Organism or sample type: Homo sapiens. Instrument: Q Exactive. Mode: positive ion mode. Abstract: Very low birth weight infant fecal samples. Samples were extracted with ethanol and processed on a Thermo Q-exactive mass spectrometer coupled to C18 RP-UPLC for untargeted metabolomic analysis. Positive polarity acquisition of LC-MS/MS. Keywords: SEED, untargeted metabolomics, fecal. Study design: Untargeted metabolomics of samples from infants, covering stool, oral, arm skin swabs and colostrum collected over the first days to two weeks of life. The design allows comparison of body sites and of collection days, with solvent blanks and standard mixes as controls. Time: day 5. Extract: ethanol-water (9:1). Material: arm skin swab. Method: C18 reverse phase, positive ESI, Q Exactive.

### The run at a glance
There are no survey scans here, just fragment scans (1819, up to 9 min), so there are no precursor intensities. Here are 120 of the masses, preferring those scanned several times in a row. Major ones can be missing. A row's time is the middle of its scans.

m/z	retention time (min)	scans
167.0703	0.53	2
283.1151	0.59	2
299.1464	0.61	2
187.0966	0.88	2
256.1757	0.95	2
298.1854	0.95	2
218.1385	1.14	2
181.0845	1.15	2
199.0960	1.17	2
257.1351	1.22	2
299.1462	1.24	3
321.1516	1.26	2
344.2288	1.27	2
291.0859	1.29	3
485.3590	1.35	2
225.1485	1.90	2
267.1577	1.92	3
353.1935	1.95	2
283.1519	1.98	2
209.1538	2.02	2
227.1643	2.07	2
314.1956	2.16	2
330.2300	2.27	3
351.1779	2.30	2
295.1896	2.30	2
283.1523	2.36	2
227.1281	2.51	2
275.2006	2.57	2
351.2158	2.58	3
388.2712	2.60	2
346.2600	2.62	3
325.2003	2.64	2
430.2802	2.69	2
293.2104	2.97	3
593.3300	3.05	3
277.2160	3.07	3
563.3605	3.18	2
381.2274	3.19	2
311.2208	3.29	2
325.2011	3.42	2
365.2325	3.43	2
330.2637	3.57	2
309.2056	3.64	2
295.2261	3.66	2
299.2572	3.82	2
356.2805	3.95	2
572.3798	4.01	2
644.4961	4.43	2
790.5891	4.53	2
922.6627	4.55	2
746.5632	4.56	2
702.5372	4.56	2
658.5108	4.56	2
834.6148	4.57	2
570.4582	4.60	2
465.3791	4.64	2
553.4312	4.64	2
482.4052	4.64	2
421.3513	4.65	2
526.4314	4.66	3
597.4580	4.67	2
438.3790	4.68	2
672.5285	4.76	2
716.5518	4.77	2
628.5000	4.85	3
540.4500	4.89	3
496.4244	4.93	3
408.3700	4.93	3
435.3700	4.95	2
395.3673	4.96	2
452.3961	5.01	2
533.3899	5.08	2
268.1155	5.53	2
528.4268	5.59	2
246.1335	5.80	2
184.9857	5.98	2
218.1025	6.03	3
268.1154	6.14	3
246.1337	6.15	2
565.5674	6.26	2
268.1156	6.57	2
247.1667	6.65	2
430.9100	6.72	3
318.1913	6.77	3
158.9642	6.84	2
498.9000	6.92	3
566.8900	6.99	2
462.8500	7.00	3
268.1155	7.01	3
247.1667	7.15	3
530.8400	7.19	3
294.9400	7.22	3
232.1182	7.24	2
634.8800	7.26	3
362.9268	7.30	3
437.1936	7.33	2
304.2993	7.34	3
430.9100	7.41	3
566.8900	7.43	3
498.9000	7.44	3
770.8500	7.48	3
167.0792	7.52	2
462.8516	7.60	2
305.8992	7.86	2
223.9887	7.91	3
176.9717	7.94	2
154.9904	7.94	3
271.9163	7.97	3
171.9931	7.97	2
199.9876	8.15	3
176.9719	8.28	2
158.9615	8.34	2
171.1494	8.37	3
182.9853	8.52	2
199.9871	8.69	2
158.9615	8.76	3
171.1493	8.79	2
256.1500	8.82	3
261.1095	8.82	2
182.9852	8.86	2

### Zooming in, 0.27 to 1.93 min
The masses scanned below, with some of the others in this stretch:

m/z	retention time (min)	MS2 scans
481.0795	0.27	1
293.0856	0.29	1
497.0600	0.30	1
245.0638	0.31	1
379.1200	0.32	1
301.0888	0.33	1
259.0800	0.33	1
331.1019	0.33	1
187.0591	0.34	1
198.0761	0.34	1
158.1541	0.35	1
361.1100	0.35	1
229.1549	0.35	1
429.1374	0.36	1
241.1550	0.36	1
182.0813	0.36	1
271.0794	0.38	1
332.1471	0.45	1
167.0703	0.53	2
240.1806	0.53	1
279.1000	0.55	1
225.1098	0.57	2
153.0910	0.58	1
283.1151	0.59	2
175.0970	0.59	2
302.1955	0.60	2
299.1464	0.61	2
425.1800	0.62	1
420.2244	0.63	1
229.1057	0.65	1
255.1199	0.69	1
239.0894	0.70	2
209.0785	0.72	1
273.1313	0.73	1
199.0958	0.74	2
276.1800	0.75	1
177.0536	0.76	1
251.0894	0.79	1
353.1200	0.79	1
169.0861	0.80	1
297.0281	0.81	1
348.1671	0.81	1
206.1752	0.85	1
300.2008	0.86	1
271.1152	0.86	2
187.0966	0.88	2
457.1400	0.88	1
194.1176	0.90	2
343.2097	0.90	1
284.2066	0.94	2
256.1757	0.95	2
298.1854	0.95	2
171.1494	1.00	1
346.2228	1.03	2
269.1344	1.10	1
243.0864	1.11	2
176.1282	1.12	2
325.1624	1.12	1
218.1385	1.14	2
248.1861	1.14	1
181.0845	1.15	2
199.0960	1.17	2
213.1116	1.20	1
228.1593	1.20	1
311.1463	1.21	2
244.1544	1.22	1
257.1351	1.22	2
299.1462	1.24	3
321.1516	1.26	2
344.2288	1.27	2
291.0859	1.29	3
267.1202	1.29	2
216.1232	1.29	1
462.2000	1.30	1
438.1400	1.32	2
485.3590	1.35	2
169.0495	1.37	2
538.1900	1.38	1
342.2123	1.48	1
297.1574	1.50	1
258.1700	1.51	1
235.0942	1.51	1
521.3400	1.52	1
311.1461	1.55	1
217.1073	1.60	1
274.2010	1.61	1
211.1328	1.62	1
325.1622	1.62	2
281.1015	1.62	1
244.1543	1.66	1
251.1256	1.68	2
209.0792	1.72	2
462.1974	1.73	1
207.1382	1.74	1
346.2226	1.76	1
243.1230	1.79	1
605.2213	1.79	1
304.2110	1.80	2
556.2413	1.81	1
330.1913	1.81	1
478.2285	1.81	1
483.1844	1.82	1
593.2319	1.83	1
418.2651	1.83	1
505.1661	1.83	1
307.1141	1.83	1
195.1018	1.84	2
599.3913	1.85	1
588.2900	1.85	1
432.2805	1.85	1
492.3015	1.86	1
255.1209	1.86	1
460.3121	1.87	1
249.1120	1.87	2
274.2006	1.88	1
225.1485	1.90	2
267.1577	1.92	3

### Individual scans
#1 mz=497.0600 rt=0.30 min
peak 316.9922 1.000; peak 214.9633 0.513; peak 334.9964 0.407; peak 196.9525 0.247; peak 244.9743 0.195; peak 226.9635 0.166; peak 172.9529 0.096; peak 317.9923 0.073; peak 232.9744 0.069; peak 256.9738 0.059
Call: Likely inorganic or metal-containing ion.

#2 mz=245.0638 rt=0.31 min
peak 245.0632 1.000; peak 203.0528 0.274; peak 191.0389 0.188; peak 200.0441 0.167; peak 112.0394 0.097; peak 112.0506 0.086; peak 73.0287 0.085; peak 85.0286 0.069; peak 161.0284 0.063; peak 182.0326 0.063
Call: Tentative composition C8H14NaO7+. A better scan would help confirm this.

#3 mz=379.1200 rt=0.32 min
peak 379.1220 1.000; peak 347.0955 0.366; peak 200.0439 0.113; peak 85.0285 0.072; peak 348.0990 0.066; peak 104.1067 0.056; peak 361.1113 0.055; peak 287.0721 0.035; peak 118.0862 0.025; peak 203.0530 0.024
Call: Fragments: 347.0955 C12H20NaO10+, 85.0285 C4H5O2+. Likely formula C13H24O11 ([M+Na]+, ion C13H24NaO11+). Likely class: Organooxygen compounds.
Structure candidates for C13H24O11 [M+Na]+, most likely first: COC1(CO)OC(COC2(CO)OC(CO)C(O)C2O)C(O)C1O 6%; COC1OC(COC2OC(CO)C(O)C(O)C2O)C(O)C(O)C1O 5%; COC1OC(CO)C(O)C(OC2OC(CO)C(O)C(O)C2O)C1O 4%; something else 85%

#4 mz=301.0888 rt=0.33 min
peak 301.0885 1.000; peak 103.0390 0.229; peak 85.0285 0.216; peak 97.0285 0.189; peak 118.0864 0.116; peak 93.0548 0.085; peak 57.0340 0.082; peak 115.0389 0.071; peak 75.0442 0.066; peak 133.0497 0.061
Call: Tentative composition C11H18NaO8+. A better scan would help confirm this.

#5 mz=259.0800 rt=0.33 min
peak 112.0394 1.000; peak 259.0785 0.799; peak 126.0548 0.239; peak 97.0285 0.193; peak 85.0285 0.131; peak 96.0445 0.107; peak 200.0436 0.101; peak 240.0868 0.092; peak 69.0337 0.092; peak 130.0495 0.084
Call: Formula candidates: C10H12N4NaO3+ 0.09. By mass alone: 130.0495 C5H8NO3+, 112.0394 C5H6NO2+, 85.0285 C4H5O2+, 69.0337 C4H5O+.

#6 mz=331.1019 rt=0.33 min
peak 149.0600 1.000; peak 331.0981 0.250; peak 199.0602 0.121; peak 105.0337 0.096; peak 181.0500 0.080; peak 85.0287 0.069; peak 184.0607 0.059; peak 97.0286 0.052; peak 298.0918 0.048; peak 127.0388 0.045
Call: Mass differences fit C5H8O4 to 199.0602. By mass alone: 97.0286 C5H5O2+, 85.0287 C4H5O2+.

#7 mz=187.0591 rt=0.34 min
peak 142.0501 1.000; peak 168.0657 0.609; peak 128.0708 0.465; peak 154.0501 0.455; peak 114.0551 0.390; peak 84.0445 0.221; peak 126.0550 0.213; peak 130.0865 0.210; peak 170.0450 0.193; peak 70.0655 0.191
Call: By mass alone: 142.0501 C6H8NO3+, 114.0551 C5H8NO2+, 84.0445 C4H6NO+. Commonly read as 84.0445 (glutamate or glutamine fragment), though other structures fit.

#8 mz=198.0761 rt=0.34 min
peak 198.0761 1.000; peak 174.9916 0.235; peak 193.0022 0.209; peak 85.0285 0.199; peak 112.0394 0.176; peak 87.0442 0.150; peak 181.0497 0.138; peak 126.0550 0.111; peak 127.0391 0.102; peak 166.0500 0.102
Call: Reads as calcium adduct ion (CaC3H16N3O4+).

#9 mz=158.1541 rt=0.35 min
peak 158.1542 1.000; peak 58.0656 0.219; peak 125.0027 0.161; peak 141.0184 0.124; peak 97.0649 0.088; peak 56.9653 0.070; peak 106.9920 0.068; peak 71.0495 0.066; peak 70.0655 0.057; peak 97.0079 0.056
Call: Fragments: 71.0495 C4H7O+, 70.0655 C4H8N+, 58.0656 C3H8N+. Likely formula C9H19NO ([M+H]+, ion C9H20NO+).

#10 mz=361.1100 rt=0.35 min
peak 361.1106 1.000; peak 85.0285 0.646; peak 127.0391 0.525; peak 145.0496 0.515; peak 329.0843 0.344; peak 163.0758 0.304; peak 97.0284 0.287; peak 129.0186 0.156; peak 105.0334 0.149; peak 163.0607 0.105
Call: Tentative composition C13H22NaO10+. Another ion of the same compound would help confirm this.

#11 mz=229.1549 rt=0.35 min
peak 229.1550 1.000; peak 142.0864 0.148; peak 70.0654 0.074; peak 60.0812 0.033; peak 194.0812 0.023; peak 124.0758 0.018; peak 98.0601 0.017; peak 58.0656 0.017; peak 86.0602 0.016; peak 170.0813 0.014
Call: Fragment formulas: 142.0864 C7H12NO2+, 124.0758 C7H10NO+, 98.0601 C5H8NO+, 70.0654 C4H8N+, 60.0812 C3H10N+, 58.0656 C3H8N+. Likely Tmap, CC(C(=O)N1CCCC1C(=O)[O-])[N+](C)(C)C (C11H21N2O3, [M]+).
Structure candidates for C11H20N2O3 [M]+, most likely first: Tmap, CC(C(=O)N1CCCC1C(=O)[O-])[N+](C)(C)C 79%; something else 21%

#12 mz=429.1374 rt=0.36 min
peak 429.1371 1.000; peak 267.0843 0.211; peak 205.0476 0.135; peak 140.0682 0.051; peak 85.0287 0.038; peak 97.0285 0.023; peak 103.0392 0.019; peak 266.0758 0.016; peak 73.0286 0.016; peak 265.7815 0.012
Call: Fragment formulas: 267.0843 C11H16NaO6+, 205.0476 C9H10NaO4+, 85.0287 C4H5O2+. Tentatively COc1cc(C(O)C(O)CO)cc(OC)c1OC1OC(CO)C(O)C(O)C1O or a related isomer (C17H26O11, [M+Na]+). Likely class: Organooxygen compounds.

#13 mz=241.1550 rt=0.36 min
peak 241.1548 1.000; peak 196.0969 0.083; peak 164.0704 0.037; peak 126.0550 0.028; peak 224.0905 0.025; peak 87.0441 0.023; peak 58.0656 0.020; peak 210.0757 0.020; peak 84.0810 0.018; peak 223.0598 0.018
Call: Assigned ions: 196.0969 C10H14NO3+, 164.0704 C9H10NO2+, 126.0550 C6H8NO2+. Tentative composition C12H21N2O3+.

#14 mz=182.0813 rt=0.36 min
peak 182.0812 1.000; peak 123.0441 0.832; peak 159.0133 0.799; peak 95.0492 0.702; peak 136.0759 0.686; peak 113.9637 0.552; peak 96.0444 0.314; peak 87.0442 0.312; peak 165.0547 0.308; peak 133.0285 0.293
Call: Assigned product ions: 123.0441 C7H7O2+, 95.0492 C6H7O+. Likely formula C9H11NO3 ([M+H]+, ion C9H12NO3+).
Structure candidates for C9H11NO3 [M+H]+, most likely first: Tyrosine, NC(Cc1ccc(O)cc1)C(=O)O 7%; o-Tyrosine, NC(Cc1ccccc1O)C(=O)O 5%; 3-Amino-3-(4-hydroxyphenyl)propionic acid, NC(CC(=O)O)c1ccc(O)cc1 4%; something else 84%

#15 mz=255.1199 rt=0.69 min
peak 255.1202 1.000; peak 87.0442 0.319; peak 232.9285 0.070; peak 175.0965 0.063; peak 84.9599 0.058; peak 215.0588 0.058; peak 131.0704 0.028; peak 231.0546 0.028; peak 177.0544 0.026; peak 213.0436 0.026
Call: Assigned product ions: 175.0965 C8H15O4+, 131.0704 C6H11O3+, 87.0442 C4H7O2+. Likely formula C11H20O5 ([M+Na]+, ion C11H20NaO5+).

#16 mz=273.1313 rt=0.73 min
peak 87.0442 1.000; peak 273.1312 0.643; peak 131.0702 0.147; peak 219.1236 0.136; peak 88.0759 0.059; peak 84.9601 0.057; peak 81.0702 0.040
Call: Assigned ions: 131.0702 C6H11O3+, 87.0442 C4H7O2+. Tentative composition C11H22NaO6+.

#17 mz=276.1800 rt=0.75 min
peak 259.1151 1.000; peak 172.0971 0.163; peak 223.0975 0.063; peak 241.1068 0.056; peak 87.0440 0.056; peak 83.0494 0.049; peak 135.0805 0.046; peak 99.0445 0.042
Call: Tentative composition C13H26NO5+. Another ion of the same compound would help confirm this. Much of the strong signal is not assigned to this ion.

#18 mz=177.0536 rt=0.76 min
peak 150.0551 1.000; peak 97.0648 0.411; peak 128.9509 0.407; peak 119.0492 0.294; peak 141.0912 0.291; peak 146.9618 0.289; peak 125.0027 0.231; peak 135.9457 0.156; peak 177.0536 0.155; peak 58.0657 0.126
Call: Reads as calcium adduct ion (CaC4H13N2O3+).

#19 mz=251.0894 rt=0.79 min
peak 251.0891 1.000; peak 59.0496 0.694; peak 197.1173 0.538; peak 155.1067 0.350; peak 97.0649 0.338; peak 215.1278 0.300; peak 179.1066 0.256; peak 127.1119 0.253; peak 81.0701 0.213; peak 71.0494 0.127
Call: By mass alone: 81.0701 C6H9+, 71.0494 C4H7O+, 59.0496 C3H7O+.

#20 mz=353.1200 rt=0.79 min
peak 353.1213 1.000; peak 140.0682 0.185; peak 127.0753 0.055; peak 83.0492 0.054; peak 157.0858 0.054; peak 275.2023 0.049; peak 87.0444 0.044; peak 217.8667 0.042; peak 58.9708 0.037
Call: Tentative composition C15H22NaO8+. A better scan would help confirm this.

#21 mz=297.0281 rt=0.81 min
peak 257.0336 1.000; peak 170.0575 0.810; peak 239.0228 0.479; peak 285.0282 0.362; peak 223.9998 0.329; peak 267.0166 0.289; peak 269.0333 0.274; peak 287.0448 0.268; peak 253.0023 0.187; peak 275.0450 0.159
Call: Formula candidates: C11H10N2O6P+ 0.12. Mass differences fit CO to 269.0333, CH2O to 267.0166.

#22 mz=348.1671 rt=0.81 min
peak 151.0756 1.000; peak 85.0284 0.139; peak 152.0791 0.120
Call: Fragment formulas: 151.0756 C9H11O2+, 85.0284 C4H5O2+. Likely COc1cc(CCO)ccc1OC1OC(CO)C(O)C(O)C1O or a close isomer (C15H22O8, [M+NH4]+). Likely class: Organooxygen compounds.
Structure candidates for C15H22O8 [M+NH4]+, most likely first: COc1cc(CCO)ccc1OC1OC(CO)C(O)C(O)C1O 12%; COc1cc(CCOC2OC(CO)C(O)C(O)C2O)ccc1O 8%; COc1ccc(CCO)cc1OC1OC(CO)C(O)C(O)C1O (in silico) 3%; something else 77%

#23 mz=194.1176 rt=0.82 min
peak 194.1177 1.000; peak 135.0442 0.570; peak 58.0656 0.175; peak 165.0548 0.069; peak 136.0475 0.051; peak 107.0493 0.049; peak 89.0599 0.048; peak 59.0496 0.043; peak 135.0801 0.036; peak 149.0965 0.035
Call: Assigned product ions: 135.0442 C8H7O2+, 107.0493 C7H7O+, 59.0496 C3H7O+, 58.0656 C3H8N+. Likely formula C11H15NO2 ([M+H]+, ion C11H16NO2+).

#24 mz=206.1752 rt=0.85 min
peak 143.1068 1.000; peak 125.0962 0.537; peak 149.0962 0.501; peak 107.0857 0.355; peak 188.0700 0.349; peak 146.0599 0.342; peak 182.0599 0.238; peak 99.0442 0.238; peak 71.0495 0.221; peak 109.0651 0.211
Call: Assigned ions: 143.1068 C8H15O2+, 125.0962 C8H13O+, 109.0651 C7H9O+, 107.0857 C8H11+, 99.0442 C5H7O2+, 71.0495 C4H7O+. Likely formula C10H20O3 ([M+NH4]+, ion C10H24NO3+).

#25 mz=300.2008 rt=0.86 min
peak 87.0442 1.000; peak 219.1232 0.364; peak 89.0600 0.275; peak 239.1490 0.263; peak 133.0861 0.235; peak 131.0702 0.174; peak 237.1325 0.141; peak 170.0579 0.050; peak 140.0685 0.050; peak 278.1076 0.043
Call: Fragment formulas: 239.1490 C10H23O6+, 219.1232 C10H19O5+, 133.0861 C6H13O3+, 131.0702 C6H11O3+, 89.0600 C4H9O2+, 87.0442 C4H7O2+. Likely formula C12H26O7 ([M+NH4]+, ion C12H30NO7+). Likely class: Organooxygen compounds.
Structure candidates for C12H26O7 [M+NH4]+, most likely first: Hexaethylene glycol, OCCOCCOCCOCCOCCOCCO 29%; something else 71%

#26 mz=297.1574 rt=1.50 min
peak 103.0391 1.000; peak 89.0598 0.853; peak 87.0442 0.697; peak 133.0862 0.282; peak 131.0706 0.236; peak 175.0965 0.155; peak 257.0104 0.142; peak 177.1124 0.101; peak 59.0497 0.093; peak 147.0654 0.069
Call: Reads as magnesium adduct ion (MgC17H23NO2+).

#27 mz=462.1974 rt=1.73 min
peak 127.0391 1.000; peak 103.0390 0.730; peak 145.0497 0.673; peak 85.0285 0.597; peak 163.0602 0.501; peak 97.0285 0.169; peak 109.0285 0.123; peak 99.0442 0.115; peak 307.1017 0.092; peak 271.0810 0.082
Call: Fragment formulas: 127.0391 C6H7O3+, 103.0390 C4H7O3+. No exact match. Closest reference: 2-(hydroxymethyl)-6-[[3,4,5-trihydroxy-6-(4-prop-2-enylphenoxy)oxan-2-yl]methoxy]oxane-3,4,5-triol, C=CCc1ccc(OC2OC(COC3OC(CO)C(O)C(O)C3O)C(O)C(O)C2O)cc1 ([M+NH4]+ 476.2126), shifted by -14.0157 (-CH2). Likely C20H28O11, observed as [M+NH4]+. The scaffold is a hypothesis.

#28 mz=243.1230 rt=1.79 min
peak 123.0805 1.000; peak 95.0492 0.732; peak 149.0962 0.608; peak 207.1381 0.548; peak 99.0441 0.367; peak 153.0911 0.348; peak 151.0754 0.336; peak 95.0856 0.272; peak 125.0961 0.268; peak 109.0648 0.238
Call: Fragments: 149.0962 C10H13O+, 123.0805 C8H11O+, 95.0492 C6H7O+. Likely formula C12H18O5 ([M+H]+, ion C12H19O5+).

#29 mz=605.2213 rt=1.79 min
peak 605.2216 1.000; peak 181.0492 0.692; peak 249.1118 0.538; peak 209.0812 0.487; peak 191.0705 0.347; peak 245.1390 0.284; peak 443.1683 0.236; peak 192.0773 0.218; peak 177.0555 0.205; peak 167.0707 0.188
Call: Tentatively Lyoniresinol 9'-glucoside, COc1cc(C2c3c(cc(OC)c(O)c3OC)CC(CO)C2COC2OC(CO)C(O)C(O)C2O)cc(OC)c1O or a related isomer (C28H38O13, [M+Na]+). A better scan would help confirm this.
Structure candidates for C28H38O13 [M+Na]+, most likely first: Lyoniresinol 9'-glucoside, COc1cc(C2c3c(cc(OC)c(O)c3OC)CC(CO)C2COC2OC(CO)C(O)C(O)C2O)cc(OC)c1O 20%; COc1cc(CC2COC(c3cc(OC)c(O)c(OC)c3)C2COC2OC(CO)C(O)C(O)C2O)cc(OC)c1O 8%; Lyoniresinol 9-glucoside, COc1cc(C2c3c(cc(OC)c(O)c3OC)CC(COC3OC(CO)C(O)C(O)C3O)C2CO)cc(OC)c1O 3%; something else 69%

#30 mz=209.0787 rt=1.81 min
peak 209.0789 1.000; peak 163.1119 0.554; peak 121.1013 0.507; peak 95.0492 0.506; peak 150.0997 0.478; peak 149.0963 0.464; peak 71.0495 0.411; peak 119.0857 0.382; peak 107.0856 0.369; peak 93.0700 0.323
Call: Ion formula C9H14NaO4+; adduct and structure open. Another ion of the same compound would help confirm this.

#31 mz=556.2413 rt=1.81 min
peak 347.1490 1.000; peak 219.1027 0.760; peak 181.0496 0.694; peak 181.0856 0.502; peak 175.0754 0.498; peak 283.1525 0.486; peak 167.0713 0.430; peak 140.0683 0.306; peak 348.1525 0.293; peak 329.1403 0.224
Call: Likely formula C26H34O12 ([M+NH4]+, ion C26H38NO12+). A better scan would help confirm this.

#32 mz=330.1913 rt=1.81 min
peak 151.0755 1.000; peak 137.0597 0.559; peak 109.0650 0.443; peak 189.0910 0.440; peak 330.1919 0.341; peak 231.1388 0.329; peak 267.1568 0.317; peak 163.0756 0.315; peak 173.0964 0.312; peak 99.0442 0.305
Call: Assigned ions: 231.1388 C15H19O2+, 173.0964 C12H13O+, 163.0756 C10H11O2+, 151.0755 C9H11O2+, 137.0597 C8H9O2+, 109.0650 C7H9O+. Likely formula C16H24O6 ([M+NH4]+, ion C16H28NO6+).
Structure candidates for C16H24O6 [M+NH4]+, most likely first: CC(C)(O)C1CC23OC2C2OC(C)(C)C(O)CC24OC4C3O1 12%; something else 88%

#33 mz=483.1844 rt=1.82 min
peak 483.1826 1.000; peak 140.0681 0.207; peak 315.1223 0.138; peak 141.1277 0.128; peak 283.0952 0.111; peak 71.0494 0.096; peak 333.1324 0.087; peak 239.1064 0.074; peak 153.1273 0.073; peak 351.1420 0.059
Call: Mass differences fit C5H8O4 to 351.1420. By mass alone: 141.1277 C9H17O+, 71.0494 C4H7O+.

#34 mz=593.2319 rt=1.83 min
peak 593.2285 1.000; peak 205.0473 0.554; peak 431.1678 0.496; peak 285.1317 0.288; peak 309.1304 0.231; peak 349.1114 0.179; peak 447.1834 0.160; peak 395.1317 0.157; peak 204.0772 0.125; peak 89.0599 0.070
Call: By mass alone: 89.0599 C4H9O2+.

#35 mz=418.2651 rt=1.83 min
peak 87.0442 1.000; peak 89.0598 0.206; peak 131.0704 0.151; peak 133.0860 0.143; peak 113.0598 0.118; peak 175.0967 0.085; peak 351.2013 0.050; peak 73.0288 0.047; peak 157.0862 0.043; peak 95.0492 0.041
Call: Fragments: 175.0967 C8H15O4+, 133.0860 C6H13O3+, 131.0704 C6H11O3+, 113.0598 C6H9O2+, 89.0598 C4H9O2+, 87.0442 C4H7O2+. Tentatively COC(O)COCCOCCOCCOCCOCCOCCOCCO or a related isomer (C17H36O10, [M+NH4]+).
Structure candidates for C17H36O10 [M+NH4]+, most likely first: COC(O)COCCOCCOCCOCCOCCOCCOCCO 17%; something else 83%

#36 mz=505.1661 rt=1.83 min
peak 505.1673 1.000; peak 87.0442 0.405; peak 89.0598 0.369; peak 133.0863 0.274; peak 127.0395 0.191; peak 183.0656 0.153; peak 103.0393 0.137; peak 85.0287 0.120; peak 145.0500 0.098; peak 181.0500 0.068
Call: Tentatively Hovetrichoside A, COc1cc(C(CO)C(OC2OC(CO)C(O)C(O)C2O)c2ccc(O)c(OC)c2)ccc1O or a related isomer (C23H30O11, [M+Na]+). A better scan would help confirm this.

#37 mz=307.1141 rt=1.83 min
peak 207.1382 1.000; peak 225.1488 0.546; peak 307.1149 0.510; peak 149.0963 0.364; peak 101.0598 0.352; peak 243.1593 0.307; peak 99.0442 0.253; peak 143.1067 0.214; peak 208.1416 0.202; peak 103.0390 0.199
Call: Tentative composition C14H20NaO6+. Another ion of the same compound would help confirm this.

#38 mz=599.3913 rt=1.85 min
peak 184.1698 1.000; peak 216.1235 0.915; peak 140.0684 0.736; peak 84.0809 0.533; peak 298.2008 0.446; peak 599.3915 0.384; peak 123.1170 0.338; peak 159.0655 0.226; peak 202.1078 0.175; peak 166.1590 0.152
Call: Assigned product ions: 216.1235 C10H18NO4+, 184.1698 C11H22NO+, 84.0809 C5H10N+. Tentative composition C31H55N2O9+.

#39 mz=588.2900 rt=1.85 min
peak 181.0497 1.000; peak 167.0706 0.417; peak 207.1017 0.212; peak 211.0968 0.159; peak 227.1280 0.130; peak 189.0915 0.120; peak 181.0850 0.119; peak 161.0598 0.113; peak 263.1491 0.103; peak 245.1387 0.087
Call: Tentative composition C24H46NO15+. A better scan would help confirm this.

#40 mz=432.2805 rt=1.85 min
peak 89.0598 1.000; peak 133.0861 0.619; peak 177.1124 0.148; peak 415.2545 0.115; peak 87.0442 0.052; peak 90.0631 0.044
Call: Peaks explained: 415.2545 C18H39O10+, 177.1124 C8H17O4+, 133.0861 C6H13O3+, 89.0598 C4H9O2+, 87.0442 C4H7O2+. Likely Nonaethylene glycol, OCCOCCOCCOCCOCCOCCOCCOCCOCCO (C18H38O10, [M+NH4]+). Likely class: Organooxygen compounds.
Structure candidates for C18H38O10 [M+NH4]+, most likely first: Nonaethylene glycol, OCCOCCOCCOCCOCCOCCOCCOCCOCCO 88%; something else 12%

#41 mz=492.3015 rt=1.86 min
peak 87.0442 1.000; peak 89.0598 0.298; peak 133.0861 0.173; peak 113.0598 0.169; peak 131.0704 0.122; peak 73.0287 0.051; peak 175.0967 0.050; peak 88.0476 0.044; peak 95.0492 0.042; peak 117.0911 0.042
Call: Assigned ions: 133.0861 C6H13O3+, 89.0598 C4H9O2+, 87.0442 C4H7O2+. Tentatively OCCOCCOCCOCCOCCOOCCOCCOCCOCCOCCO or a related isomer (C20H42O12, [M+NH4]+). Likely class: Organooxygen compounds.
Structure candidates for C20H42O12 [M+NH4]+, most likely first: OCCOCCOCCOCCOCCOOCCOCCOCCOCCOCCO 20%; something else 80%

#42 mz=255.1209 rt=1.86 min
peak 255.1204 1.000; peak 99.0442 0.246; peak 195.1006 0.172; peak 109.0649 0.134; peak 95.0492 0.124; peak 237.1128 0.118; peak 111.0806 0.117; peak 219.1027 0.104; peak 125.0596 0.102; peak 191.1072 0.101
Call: Formula candidates: C11H20NaO5+ 0.18. Mass differences fit C2H4O2 to 195.1006.

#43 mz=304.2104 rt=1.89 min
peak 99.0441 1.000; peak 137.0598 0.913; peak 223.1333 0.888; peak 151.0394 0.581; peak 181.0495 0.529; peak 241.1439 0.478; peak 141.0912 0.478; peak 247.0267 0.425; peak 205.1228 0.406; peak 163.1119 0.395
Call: Formula candidates: C15H30NO5+ 0.10.

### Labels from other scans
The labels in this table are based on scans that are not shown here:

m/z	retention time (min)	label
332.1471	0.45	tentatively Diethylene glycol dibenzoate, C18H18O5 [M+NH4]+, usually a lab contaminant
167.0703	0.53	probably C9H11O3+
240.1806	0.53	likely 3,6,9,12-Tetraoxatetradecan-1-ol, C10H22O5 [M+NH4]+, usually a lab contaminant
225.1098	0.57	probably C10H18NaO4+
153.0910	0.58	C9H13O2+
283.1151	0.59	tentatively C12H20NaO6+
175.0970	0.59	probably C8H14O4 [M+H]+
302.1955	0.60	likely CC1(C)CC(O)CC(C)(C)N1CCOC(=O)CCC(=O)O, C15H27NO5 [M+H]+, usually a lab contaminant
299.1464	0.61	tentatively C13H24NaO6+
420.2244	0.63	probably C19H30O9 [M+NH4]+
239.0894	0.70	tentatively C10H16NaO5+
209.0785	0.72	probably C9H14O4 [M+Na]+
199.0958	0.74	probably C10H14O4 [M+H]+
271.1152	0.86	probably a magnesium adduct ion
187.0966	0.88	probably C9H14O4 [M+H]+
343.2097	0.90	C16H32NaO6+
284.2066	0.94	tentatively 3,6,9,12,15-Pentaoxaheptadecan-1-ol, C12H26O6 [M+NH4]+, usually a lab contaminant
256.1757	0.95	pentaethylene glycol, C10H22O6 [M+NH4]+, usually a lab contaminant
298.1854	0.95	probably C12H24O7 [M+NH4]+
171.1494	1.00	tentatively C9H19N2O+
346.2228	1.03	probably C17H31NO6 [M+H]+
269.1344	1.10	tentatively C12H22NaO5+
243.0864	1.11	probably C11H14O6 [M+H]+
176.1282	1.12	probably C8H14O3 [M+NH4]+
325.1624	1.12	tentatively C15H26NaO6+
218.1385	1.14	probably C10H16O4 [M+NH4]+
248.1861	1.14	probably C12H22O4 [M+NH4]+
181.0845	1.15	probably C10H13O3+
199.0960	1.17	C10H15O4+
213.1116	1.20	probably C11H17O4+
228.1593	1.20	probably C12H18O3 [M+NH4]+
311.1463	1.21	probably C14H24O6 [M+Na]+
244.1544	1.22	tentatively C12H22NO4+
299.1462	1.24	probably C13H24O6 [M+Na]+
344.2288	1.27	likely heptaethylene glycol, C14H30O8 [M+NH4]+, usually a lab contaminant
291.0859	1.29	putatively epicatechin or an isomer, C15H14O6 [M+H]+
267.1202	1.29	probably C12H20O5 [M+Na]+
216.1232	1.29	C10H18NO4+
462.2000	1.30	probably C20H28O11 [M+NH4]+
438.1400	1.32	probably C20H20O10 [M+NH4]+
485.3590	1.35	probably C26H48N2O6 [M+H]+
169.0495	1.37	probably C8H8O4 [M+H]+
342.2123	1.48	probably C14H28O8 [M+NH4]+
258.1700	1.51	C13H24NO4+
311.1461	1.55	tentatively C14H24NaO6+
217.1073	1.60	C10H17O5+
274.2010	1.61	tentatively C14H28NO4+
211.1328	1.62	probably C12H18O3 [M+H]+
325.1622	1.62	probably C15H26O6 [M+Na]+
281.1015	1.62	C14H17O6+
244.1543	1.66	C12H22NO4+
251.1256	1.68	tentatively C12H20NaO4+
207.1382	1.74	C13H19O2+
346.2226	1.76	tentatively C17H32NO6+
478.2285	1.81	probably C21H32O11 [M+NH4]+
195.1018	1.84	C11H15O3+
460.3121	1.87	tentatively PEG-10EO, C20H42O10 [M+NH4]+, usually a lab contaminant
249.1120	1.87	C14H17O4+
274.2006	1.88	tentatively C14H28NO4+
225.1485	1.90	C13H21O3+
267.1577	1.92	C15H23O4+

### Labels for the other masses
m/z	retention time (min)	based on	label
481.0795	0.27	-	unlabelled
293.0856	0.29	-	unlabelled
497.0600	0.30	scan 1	probably an inorganic or metal-containing ion
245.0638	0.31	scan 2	tentatively C8H14NaO7+
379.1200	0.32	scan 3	probably C13H24O11 [M+Na]+
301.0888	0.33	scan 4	tentatively C11H18NaO8+
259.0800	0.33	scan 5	unlabelled
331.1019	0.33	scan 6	unlabelled
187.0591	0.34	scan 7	unlabelled
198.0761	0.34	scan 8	probably a calcium adduct ion
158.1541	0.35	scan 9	probably C9H19NO [M+H]+
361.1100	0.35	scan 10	tentatively C13H22NaO10+
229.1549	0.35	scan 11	likely Tmap, C11H21N2O3 [M]+
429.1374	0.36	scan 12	tentatively COc1cc(C(O)C(O)CO)cc(OC)c1OC1OC(CO)C(O)C(O)C1O or an isomer, C17H26O11 [M+Na]+
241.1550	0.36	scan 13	tentatively C12H21N2O3+
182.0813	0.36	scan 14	probably C9H11NO3 [M+H]+
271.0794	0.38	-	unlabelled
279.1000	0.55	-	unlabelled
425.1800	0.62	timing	probably [M+Na]+ of the molecule that gives 420.2244 (C19H30O9)
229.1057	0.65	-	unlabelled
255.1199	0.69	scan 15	probably C11H20O5 [M+Na]+
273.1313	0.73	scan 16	tentatively C11H22NaO6+
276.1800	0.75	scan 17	tentatively C13H26NO5+ (the spectrum may be mixed)
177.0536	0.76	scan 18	probably a calcium adduct ion
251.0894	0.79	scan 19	unlabelled
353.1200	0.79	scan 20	tentatively C15H22NaO8+
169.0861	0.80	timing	probably [M+H-H2O]+ of the molecule that gives 187.0966 (C9H14O4)
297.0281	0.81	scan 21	unlabelled
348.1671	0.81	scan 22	likely COc1cc(CCO)ccc1OC1OC(CO)C(O)C(O)C1O or an isomer, C15H22O8 [M+NH4]+
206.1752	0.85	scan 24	probably C10H20O3 [M+NH4]+
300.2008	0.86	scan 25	probably C12H26O7 [M+NH4]+
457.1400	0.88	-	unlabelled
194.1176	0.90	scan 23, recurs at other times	probably C11H15NO2 [M+H]+ (perhaps background, or a peak's tail)
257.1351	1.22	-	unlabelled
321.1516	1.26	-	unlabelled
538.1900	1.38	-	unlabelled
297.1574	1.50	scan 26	probably a magnesium adduct ion
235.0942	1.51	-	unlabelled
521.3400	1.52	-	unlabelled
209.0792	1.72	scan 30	probably C9H14NaO4+
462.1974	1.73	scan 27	probably C20H28O11 [M+NH4]+
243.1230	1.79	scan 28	probably C12H18O5 [M+H]+
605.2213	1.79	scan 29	tentatively Lyoniresinol 9'-glucoside or an isomer, C28H38O13 [M+Na]+
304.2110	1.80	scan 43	unlabelled
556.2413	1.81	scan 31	probably C26H34O12 [M+NH4]+
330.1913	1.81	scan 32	probably C16H24O6 [M+NH4]+
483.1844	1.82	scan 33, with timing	probably [M+H]+ of the molecule that gives 505.1661 (tentatively Hovetrichoside A or an isomer)
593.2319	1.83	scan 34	unlabelled
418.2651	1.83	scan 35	tentatively COC(O)COCCOCCOCCOCCOCCOCCOCCO or an isomer, C17H36O10 [M+NH4]+, usually a lab contaminant
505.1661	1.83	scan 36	tentatively Hovetrichoside A or an isomer, C23H30O11 [M+Na]+
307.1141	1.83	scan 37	tentatively C14H20NaO6+
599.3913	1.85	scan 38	tentatively C31H55N2O9+
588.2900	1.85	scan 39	tentatively C24H46NO15+
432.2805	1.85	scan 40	likely Nonaethylene glycol, C18H38O10 [M+NH4]+, usually a lab contaminant
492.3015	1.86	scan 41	tentatively OCCOCCOCCOCCOCCOOCCOCCOCCOCCOCCO or an isomer, C20H42O12 [M+NH4]+, usually a lab contaminant
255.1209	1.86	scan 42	unlabelled

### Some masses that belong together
- At 0.63 min, 2 masses probably come from one molecule, C19H30O9: 420.2244 [M+NH4]+ and 425.1800 [M+Na]+.
- At 0.88 min, 2 masses probably come from one molecule, C9H14O4: 187.0966 [M+H]+ and 169.0861 [M+H-H2O]+.
- At 1.83 min, 2 masses probably come from one molecule, tentatively Hovetrichoside A or an isomer (C23H30O11): 505.1661 [M+Na]+ and 483.1844 [M+H]+.